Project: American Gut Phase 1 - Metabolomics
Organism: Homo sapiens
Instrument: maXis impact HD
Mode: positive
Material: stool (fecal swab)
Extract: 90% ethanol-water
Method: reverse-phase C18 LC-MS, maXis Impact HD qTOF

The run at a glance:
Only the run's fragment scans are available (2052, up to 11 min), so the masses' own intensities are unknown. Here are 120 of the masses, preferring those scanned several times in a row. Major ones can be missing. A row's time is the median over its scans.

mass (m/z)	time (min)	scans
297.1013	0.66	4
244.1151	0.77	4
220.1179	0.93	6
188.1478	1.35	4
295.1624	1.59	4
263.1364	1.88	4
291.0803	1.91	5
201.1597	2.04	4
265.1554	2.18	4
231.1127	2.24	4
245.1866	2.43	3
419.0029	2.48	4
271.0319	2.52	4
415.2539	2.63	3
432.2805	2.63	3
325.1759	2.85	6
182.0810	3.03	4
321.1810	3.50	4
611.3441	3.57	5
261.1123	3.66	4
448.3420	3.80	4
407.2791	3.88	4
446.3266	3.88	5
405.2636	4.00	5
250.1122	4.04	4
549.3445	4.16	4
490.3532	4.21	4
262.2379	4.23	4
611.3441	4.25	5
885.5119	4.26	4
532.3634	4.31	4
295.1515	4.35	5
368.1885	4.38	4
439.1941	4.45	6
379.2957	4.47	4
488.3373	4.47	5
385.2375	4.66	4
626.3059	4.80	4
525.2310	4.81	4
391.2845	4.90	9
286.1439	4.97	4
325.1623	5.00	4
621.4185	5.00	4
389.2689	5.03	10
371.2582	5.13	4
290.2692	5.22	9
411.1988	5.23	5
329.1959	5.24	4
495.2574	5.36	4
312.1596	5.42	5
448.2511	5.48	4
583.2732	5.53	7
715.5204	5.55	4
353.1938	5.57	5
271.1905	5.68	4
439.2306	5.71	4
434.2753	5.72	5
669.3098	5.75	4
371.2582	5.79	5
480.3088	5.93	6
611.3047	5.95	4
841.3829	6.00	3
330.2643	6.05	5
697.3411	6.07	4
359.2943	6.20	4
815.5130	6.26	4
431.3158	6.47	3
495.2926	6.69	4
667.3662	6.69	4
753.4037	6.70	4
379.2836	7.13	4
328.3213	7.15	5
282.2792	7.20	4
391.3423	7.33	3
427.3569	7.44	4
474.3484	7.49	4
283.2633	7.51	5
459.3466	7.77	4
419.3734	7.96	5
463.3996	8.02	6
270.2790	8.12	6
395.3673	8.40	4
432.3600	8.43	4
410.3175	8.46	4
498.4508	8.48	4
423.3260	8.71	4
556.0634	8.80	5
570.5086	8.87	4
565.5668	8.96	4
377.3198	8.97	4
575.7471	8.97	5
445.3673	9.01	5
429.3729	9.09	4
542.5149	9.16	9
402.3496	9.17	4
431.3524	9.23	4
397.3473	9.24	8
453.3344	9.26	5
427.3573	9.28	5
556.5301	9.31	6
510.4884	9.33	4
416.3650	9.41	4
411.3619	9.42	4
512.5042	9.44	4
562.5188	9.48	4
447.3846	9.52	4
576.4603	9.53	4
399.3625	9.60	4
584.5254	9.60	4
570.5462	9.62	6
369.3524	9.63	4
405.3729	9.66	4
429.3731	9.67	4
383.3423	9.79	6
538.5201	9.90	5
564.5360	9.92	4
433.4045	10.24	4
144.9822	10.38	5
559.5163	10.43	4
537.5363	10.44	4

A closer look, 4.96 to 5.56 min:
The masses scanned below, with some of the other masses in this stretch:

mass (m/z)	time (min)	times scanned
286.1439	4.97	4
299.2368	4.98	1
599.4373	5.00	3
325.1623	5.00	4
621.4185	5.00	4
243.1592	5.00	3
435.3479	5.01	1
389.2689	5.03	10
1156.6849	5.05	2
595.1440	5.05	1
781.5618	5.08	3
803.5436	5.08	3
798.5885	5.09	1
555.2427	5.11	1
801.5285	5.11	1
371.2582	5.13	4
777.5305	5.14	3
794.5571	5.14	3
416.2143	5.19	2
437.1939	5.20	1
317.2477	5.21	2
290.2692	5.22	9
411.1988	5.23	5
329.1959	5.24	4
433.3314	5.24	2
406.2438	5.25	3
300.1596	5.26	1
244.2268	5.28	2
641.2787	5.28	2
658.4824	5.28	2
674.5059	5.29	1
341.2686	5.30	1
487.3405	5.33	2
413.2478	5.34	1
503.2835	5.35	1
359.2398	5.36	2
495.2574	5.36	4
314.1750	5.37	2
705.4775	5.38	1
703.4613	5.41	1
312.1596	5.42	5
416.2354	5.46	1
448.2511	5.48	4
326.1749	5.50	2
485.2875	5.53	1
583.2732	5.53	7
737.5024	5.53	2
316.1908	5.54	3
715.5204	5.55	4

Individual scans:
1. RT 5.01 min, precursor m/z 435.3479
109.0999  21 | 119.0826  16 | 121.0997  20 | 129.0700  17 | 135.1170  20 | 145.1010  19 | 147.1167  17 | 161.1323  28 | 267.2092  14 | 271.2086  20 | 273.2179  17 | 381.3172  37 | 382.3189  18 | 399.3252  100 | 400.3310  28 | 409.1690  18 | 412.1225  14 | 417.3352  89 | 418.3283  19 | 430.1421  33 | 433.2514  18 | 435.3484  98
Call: Precursor loses H2O to 417.3352, 2 H2O to 399.3252. By mass alone: 161.1323 C12H17+, 147.1167 C11H15+, 145.1010 C11H13+.

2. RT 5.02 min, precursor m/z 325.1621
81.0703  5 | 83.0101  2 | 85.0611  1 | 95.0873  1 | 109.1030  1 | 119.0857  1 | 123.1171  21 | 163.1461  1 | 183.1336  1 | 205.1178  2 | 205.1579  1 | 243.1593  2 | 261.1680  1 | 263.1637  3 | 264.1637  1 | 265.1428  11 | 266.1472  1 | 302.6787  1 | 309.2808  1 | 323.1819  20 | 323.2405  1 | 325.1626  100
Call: C15H26NaO6+; most likely C15H26O6 as [M+Na]+. No structure assigned.
Ranked candidates for C15H26O6 [M+Na]+:
2,2-bis(acetyloxymethyl)heptyl acetate, CCCCCC(COC(C)=O)(COC(C)=O)COC(C)=O (8%)
(3,6-diacetyloxy-2,4-dimethylheptyl) acetate, CC(=O)OCC(C)C(OC(C)=O)C(C)CC(C)OC(C)=O (8%)
none of these (84%)
Peak formulas, by exact mass:
325.1626 = C15H26NaO6+ (precursor)
265.1428 = C15H21O4+
261.1680 = C13H25O5+ (C2HNaO lost)
243.1593 = C13H23O4+ (C2H3NaO2 lost)
205.1579 = C14H21O+
123.1171 = C9H15+
119.0857 = C9H11+
83.0101 = C2H4NaO2+
81.0703 = C6H9+

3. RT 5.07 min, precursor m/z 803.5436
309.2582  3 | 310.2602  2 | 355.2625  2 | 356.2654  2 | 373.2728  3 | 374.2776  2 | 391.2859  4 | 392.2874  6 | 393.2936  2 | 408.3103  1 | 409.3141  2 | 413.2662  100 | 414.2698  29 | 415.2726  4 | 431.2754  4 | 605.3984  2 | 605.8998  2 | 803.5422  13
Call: The ion is C48H76NaO8+.

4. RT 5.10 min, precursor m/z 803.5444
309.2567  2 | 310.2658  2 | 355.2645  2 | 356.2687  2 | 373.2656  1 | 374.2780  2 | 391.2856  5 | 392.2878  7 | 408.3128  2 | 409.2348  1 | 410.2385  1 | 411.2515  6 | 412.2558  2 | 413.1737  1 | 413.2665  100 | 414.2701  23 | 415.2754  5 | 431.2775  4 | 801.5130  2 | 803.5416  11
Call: The ion is C48H76NaO8+.
Peak formulas, by exact mass:
803.5416 = C48H76NaO8+ (precursor)
413.2665 = C26H37O4+
411.2515 = C26H35O4+

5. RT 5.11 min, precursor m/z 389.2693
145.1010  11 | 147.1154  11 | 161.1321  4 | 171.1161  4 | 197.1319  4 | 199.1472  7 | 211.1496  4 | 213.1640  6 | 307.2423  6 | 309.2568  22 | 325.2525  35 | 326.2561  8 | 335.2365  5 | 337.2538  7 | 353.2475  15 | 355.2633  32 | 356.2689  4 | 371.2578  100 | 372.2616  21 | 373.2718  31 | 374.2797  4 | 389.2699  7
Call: The ion is C24H37O4+.
Ranked candidates for C24H36O4 [M+H]+:
3,12-Diketocholanic acid, CC(CCC(=O)O)C1CCC2C3CCC4CC(=O)CCC4(C)C3CC(=O)C12C (20%)
none of these (80%)
Peak formulas, by exact mass:
389.2699 = C24H37O4+ (precursor)
371.2578 = C24H35O3+ (H2O lost)
353.2475 = C24H33O2+ (2 H2O lost)
335.2365 = C24H31O+ (3 H2O lost)
325.2525 = C23H33O+ (CH2O2 + H2O lost)
309.2568 = C23H33+ (CH4O4 lost)
213.1640 = C16H21+
199.1472 = C15H19+
147.1154 = C11H15+
145.1010 = C11H13+

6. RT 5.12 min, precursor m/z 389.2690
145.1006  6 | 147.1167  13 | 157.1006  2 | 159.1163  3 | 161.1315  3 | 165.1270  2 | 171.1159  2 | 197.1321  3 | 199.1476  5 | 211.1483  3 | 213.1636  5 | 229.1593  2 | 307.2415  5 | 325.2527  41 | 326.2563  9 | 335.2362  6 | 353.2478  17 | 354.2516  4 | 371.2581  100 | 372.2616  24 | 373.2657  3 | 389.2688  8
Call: The ion is C24H37O4+.
Peak formulas, by exact mass:
389.2688 = C24H37O4+ (precursor)
371.2581 = C24H35O3+ (H2O lost)
335.2362 = C24H31O+ (3 H2O lost)
307.2415 = C23H31+
213.1636 = C16H21+
199.1476 = C15H19+
147.1167 = C11H15+
145.1006 = C11H13+

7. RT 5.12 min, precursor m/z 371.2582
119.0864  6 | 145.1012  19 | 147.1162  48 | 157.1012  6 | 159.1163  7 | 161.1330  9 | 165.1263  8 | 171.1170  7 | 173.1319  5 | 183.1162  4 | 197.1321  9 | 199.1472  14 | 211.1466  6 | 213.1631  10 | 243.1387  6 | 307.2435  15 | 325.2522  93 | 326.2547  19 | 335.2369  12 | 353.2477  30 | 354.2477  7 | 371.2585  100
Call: The ion is C24H35O3+. May be an in-source fragment.
Peak formulas, by exact mass:
371.2585 = C24H35O3+ (precursor)
335.2369 = C24H31O+ (2 H2O lost)
325.2522 = C23H33O+ (CH2O2 lost)
213.1631 = C16H21+
211.1466 = C16H19+
199.1472 = C15H19+
197.1321 = C15H17+
183.1162 = C14H15+
173.1319 = C13H17+
171.1170 = C13H15+
165.1263 = C11H17O+
159.1163 = C12H15+
157.1012 = C12H13+
147.1162 = C11H15+
145.1012 = C11H13+

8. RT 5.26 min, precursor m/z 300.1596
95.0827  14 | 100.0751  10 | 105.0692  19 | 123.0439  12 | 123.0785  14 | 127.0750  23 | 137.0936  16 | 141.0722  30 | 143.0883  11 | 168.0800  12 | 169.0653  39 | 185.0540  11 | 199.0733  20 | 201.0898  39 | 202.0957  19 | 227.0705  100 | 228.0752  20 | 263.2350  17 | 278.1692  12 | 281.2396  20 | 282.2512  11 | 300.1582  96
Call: The ion is C18H22NO3+.

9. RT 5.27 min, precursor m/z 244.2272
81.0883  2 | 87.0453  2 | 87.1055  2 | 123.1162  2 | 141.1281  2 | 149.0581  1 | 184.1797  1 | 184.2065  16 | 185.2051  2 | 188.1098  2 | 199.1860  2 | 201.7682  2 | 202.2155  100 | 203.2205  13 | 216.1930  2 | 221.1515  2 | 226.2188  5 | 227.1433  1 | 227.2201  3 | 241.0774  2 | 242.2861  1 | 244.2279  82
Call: Precursor loses C2H2O to 202.2155, C2H4O2 to 184.2065. Ranked ion formulas (unconfirmed): C14H30NO2+ 0.38.

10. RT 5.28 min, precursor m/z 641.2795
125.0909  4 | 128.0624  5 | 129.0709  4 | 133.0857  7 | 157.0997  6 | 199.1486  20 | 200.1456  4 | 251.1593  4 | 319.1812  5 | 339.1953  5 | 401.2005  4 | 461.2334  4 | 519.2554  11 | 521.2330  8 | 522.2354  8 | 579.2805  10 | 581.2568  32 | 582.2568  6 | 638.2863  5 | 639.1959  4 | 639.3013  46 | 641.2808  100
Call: Precursor loses C2H4O2 to 581.2568. By mass alone: 133.0857 C6H13O3+.

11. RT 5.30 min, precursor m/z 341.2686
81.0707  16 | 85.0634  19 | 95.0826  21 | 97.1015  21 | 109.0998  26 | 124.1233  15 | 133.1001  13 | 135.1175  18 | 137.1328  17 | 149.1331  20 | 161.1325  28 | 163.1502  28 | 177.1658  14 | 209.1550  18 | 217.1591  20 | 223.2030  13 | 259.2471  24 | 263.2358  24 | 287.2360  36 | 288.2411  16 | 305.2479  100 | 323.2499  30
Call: The ion is C20H37O4+.

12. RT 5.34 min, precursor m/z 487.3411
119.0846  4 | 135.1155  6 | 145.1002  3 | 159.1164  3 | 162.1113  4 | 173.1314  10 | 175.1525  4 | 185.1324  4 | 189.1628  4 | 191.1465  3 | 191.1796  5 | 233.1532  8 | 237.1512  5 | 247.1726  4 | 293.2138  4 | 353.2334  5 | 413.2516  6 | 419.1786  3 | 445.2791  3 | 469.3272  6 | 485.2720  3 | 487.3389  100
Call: Best ion formula, uncertain: C30H47O5+.

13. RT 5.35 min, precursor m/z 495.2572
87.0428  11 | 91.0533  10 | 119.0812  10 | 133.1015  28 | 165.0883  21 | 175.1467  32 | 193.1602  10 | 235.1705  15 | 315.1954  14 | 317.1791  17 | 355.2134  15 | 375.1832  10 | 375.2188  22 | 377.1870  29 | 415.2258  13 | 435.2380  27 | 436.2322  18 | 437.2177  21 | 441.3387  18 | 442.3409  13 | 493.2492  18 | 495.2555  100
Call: Best ion formula, uncertain: C26H39O9+. A better scan would help confirm this.

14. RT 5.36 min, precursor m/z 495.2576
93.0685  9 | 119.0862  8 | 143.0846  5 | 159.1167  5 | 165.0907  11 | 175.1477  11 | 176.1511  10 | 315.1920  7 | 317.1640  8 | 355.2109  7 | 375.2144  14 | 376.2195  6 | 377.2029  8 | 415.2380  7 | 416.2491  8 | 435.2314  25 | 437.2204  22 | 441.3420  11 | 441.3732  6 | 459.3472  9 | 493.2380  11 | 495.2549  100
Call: Best ion formula, uncertain: C24H40NaO9+. A better scan would help confirm this.

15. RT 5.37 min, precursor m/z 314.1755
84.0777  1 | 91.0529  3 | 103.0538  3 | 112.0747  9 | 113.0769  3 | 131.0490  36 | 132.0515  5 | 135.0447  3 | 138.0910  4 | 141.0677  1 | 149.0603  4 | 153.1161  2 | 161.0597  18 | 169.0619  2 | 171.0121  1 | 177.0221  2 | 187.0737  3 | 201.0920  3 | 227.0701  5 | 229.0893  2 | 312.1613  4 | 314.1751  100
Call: The ion is C19H24NO3+. A better scan would help confirm this.
Peak formulas, by exact mass:
314.1751 = C19H24NO3+ (precursor)
227.0701 = C14H11O3+ (C5H13N lost)
161.0597 = C10H9O2+
138.0910 = C8H12NO+
131.0490 = C9H7O+
112.0747 = C6H10NO+
103.0538 = C8H7+

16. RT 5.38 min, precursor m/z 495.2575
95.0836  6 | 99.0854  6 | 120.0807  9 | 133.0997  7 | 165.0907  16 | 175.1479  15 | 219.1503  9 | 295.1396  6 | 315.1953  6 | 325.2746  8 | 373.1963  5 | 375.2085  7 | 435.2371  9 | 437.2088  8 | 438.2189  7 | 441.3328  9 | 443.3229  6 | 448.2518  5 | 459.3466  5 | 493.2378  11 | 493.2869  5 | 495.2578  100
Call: By mass alone: 165.0907 C10H13O2+, 120.0807 C8H10N+. Commonly read as 120.0807 (phenylalanine immonium), though other structures fit.

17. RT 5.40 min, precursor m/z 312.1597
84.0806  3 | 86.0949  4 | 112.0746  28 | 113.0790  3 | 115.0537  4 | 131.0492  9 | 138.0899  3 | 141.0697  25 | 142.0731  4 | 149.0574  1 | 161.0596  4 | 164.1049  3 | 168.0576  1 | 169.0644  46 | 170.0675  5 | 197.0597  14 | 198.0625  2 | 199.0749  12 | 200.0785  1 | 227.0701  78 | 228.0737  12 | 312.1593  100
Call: Likely Piperettine, O=C(C=CC=CC=Cc1ccc2c(c1)OCO2)N1CCCCC1 (C19H21NO3, [M+H]+).
Ranked candidates for C19H21NO3 [M+H]+:
Piperettine, O=C(C=CC=CC=Cc1ccc2c(c1)OCO2)N1CCCCC1 (72%)
none of these (28%)
Peak formulas, by exact mass:
312.1593 = C19H22NO3+ (precursor)
227.0701 = C14H11O3+ from *C(=O)C=CC=CC=Cc1ccc2c(c1)OCO2
199.0749 = C13H11O2+ from *C=CC=CC=Cc1ccc2c(c1)OCO2
197.0597 = C13H9O2+
169.0644 = C12H9O+
161.0596 = C10H9O2+
141.0697 = C11H9+
131.0492 = C9H7O+
115.0537 = C9H7+
112.0746 = C6H10NO+ from *C(=O)N1CCCCC1

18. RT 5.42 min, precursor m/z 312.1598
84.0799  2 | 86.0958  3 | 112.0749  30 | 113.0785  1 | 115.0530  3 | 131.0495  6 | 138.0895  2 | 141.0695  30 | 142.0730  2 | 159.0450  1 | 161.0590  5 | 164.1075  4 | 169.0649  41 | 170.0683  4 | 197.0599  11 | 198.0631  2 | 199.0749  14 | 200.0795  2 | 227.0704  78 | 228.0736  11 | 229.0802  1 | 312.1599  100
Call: Likely Piperettine, O=C(C=CC=CC=Cc1ccc2c(c1)OCO2)N1CCCCC1 (C19H21NO3, [M+H]+). Likely class: Benzodioxoles.
Ranked candidates for C19H21NO3 [M+H]+:
Piperettine, O=C(C=CC=CC=Cc1ccc2c(c1)OCO2)N1CCCCC1 (72%)
none of these (28%)
Peak formulas, by exact mass:
312.1599 = C19H22NO3+ (precursor)
227.0704 = C14H11O3+ from *C(=O)C=CC=CC=Cc1ccc2c(c1)OCO2
199.0749 = C13H11O2+ from *C=CC=CC=Cc1ccc2c(c1)OCO2
197.0599 = C13H9O2+
169.0649 = C12H9O+
161.0590 = C10H9O2+
141.0695 = C11H9+
131.0495 = C9H7O+
112.0749 = C6H10NO+ from *C(=O)N1CCCCC1
86.0958 = C5H12N+ from *N1CCCCC1

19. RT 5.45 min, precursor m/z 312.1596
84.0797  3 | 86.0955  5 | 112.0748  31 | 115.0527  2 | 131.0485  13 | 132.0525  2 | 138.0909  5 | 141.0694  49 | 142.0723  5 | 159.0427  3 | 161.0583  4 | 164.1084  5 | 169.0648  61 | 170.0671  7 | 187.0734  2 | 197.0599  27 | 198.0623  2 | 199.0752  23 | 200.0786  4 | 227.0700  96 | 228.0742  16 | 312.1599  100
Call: Likely Piperettine, O=C(C=CC=CC=Cc1ccc2c(c1)OCO2)N1CCCCC1 (C19H21NO3, [M+H]+). Likely class: Benzodioxoles.
Ranked candidates for C19H21NO3 [M+H]+:
Piperettine, O=C(C=CC=CC=Cc1ccc2c(c1)OCO2)N1CCCCC1 (72%)
none of these (28%)
Peak formulas, by exact mass:
312.1599 = C19H22NO3+ (precursor)
227.0700 = C14H11O3+ from *C(=O)C=CC=CC=Cc1ccc2c(c1)OCO2
199.0752 = C13H11O2+ from *C=CC=CC=Cc1ccc2c(c1)OCO2
197.0599 = C13H9O2+
169.0648 = C12H9O+
141.0694 = C11H9+
138.0909 = C8H12NO+ from *C=CC(=O)N1CCCCC1
131.0485 = C9H7O+
112.0748 = C6H10NO+ from *C(=O)N1CCCCC1
86.0955 = C5H12N+ from *N1CCCCC1

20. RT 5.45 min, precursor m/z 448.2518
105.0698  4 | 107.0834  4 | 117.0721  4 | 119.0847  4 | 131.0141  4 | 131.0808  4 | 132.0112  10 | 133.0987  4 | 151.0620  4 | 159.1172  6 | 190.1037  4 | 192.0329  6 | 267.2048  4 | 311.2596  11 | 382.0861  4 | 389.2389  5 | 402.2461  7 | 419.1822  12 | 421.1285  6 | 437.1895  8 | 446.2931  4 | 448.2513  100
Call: Precursor loses CH2O2 to 402.2461. By mass alone: 131.0808 C5H11N2O2+, 119.0847 C9H11+, 105.0698 C8H9+.

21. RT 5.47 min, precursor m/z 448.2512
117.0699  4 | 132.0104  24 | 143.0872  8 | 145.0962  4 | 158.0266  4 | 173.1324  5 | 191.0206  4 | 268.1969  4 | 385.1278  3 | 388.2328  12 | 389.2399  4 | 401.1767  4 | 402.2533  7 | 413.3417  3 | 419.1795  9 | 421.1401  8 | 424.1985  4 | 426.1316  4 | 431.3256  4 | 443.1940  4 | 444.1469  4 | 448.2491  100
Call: By mass alone: 173.1324 C13H17+, 145.0962 C6H13N2O2+, 117.0699 C9H9+.

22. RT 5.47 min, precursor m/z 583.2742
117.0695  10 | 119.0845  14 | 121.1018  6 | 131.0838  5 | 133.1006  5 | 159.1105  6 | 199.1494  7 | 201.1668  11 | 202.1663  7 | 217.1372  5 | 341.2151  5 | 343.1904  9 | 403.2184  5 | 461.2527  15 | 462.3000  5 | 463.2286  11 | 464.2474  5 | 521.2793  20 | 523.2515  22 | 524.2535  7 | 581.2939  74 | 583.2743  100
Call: Precursor loses C2H4O2 to 523.2515. By mass alone: 133.1006 C10H13+, 117.0695 C9H9+.

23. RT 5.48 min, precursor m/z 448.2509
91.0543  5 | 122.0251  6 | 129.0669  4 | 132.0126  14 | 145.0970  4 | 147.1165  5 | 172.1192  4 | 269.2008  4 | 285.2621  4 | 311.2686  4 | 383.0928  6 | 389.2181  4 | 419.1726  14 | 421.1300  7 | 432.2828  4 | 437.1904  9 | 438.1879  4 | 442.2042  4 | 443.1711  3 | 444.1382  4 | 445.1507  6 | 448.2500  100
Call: By mass alone: 147.1165 C11H15+, 145.0970 C6H13N2O2+, 91.0543 C7H7+. Commonly read as 91.0543 (benzyl or tropylium), though other structures fit.

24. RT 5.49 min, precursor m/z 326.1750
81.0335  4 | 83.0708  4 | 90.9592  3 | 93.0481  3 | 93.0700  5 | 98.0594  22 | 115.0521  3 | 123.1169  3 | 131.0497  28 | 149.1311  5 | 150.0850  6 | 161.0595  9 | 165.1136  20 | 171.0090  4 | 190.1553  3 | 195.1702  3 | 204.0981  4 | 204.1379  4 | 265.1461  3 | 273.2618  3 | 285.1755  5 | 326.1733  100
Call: Best ion formula, uncertain: C20H24NO3+.
Ranked candidates:
asnipyrone B, COc1cc(C=CC(C)=CC(C)=Cc2ccccc2)oc(=O)c1 as [M+NH4]+ (11%)
O=C(C=CC=CCCC=Cc1ccc2c(c1)OCO2)N1CCCC1 as [M+H]+ (4%)
none of these (85%)
Peak formulas, by exact mass:
326.1733 = C20H24NO3+ (precursor)
265.1461 = C18H19NO+•
204.1379 = C13H18NO+
165.1136 = C10H15NO+•
161.0595 = C10H9O2+
149.1311 = C11H17+
131.0497 = C9H7O+
123.1169 = C9H15+
98.0594 = C5H8NO+
93.0700 = C7H9+
81.0335 = C5H5O+

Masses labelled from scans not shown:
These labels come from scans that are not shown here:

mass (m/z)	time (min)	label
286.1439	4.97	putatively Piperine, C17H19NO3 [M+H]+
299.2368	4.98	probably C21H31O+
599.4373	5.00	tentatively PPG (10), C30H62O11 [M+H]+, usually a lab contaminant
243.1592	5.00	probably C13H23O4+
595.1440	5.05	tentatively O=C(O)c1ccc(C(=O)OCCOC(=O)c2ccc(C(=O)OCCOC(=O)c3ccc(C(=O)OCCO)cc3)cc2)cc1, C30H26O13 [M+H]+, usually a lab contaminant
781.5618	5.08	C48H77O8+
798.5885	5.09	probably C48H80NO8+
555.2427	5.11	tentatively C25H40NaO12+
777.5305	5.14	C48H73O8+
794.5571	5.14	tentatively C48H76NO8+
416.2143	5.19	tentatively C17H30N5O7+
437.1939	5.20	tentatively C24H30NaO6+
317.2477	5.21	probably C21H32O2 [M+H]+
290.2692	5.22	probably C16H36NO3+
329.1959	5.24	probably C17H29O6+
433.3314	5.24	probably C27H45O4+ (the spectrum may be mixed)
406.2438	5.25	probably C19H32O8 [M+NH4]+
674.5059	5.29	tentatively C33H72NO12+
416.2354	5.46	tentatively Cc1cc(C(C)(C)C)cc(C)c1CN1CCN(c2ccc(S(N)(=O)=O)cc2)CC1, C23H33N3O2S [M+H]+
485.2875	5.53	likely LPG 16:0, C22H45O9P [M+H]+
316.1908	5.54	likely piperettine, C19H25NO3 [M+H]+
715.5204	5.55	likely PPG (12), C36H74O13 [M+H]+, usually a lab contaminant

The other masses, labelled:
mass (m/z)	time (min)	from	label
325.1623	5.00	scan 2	probably C15H26O6 [M+Na]+
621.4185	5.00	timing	probably [M+Na]+ of the molecule that gives 599.4373 (tentatively PPG (10)), usually a lab contaminant
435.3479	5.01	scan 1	unassigned
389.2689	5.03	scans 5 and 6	C24H37O4+
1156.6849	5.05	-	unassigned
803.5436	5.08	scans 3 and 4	C48H76NaO8+
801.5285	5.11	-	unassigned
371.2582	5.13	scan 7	C24H35O3+
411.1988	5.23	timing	probably [M+Na]+ of the molecule that gives 406.2438 (C19H32O8)
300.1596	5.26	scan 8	probably C18H22NO3+
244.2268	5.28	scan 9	unassigned
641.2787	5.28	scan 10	unassigned
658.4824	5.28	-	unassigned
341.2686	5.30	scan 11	probably C20H37O4+
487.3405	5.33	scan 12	tentatively C30H47O5+
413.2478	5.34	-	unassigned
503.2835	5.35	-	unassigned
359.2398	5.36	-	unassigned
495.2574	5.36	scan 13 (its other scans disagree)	tentatively C26H39O9+
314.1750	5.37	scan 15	probably C19H24NO3+
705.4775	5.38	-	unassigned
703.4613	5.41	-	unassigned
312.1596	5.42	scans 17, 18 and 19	likely Piperettine, C19H21NO3 [M+H]+
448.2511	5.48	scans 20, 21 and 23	unassigned
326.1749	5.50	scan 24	tentatively C20H24NO3+
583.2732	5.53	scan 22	unassigned
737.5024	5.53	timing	probably [M+Na]+ of the molecule that gives 715.5204 (likely PPG (12)), usually a lab contaminant

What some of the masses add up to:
- At 5.00 min, 2 masses probably come from one molecule, tentatively PPG (10) (C30H62O11), usually a lab contaminant: 599.4373 [M+H]+ and 621.4185 [M+Na]+.
- At 5.25 min, 2 masses probably come from one molecule, C19H32O8: 406.2438 [M+NH4]+ and 411.1988 [M+Na]+.
- At 5.55 min, 2 masses probably come from one molecule, likely PPG (12) (C36H74O13), usually a lab contaminant: 715.5204 [M+H]+ and 737.5024 [M+Na]+.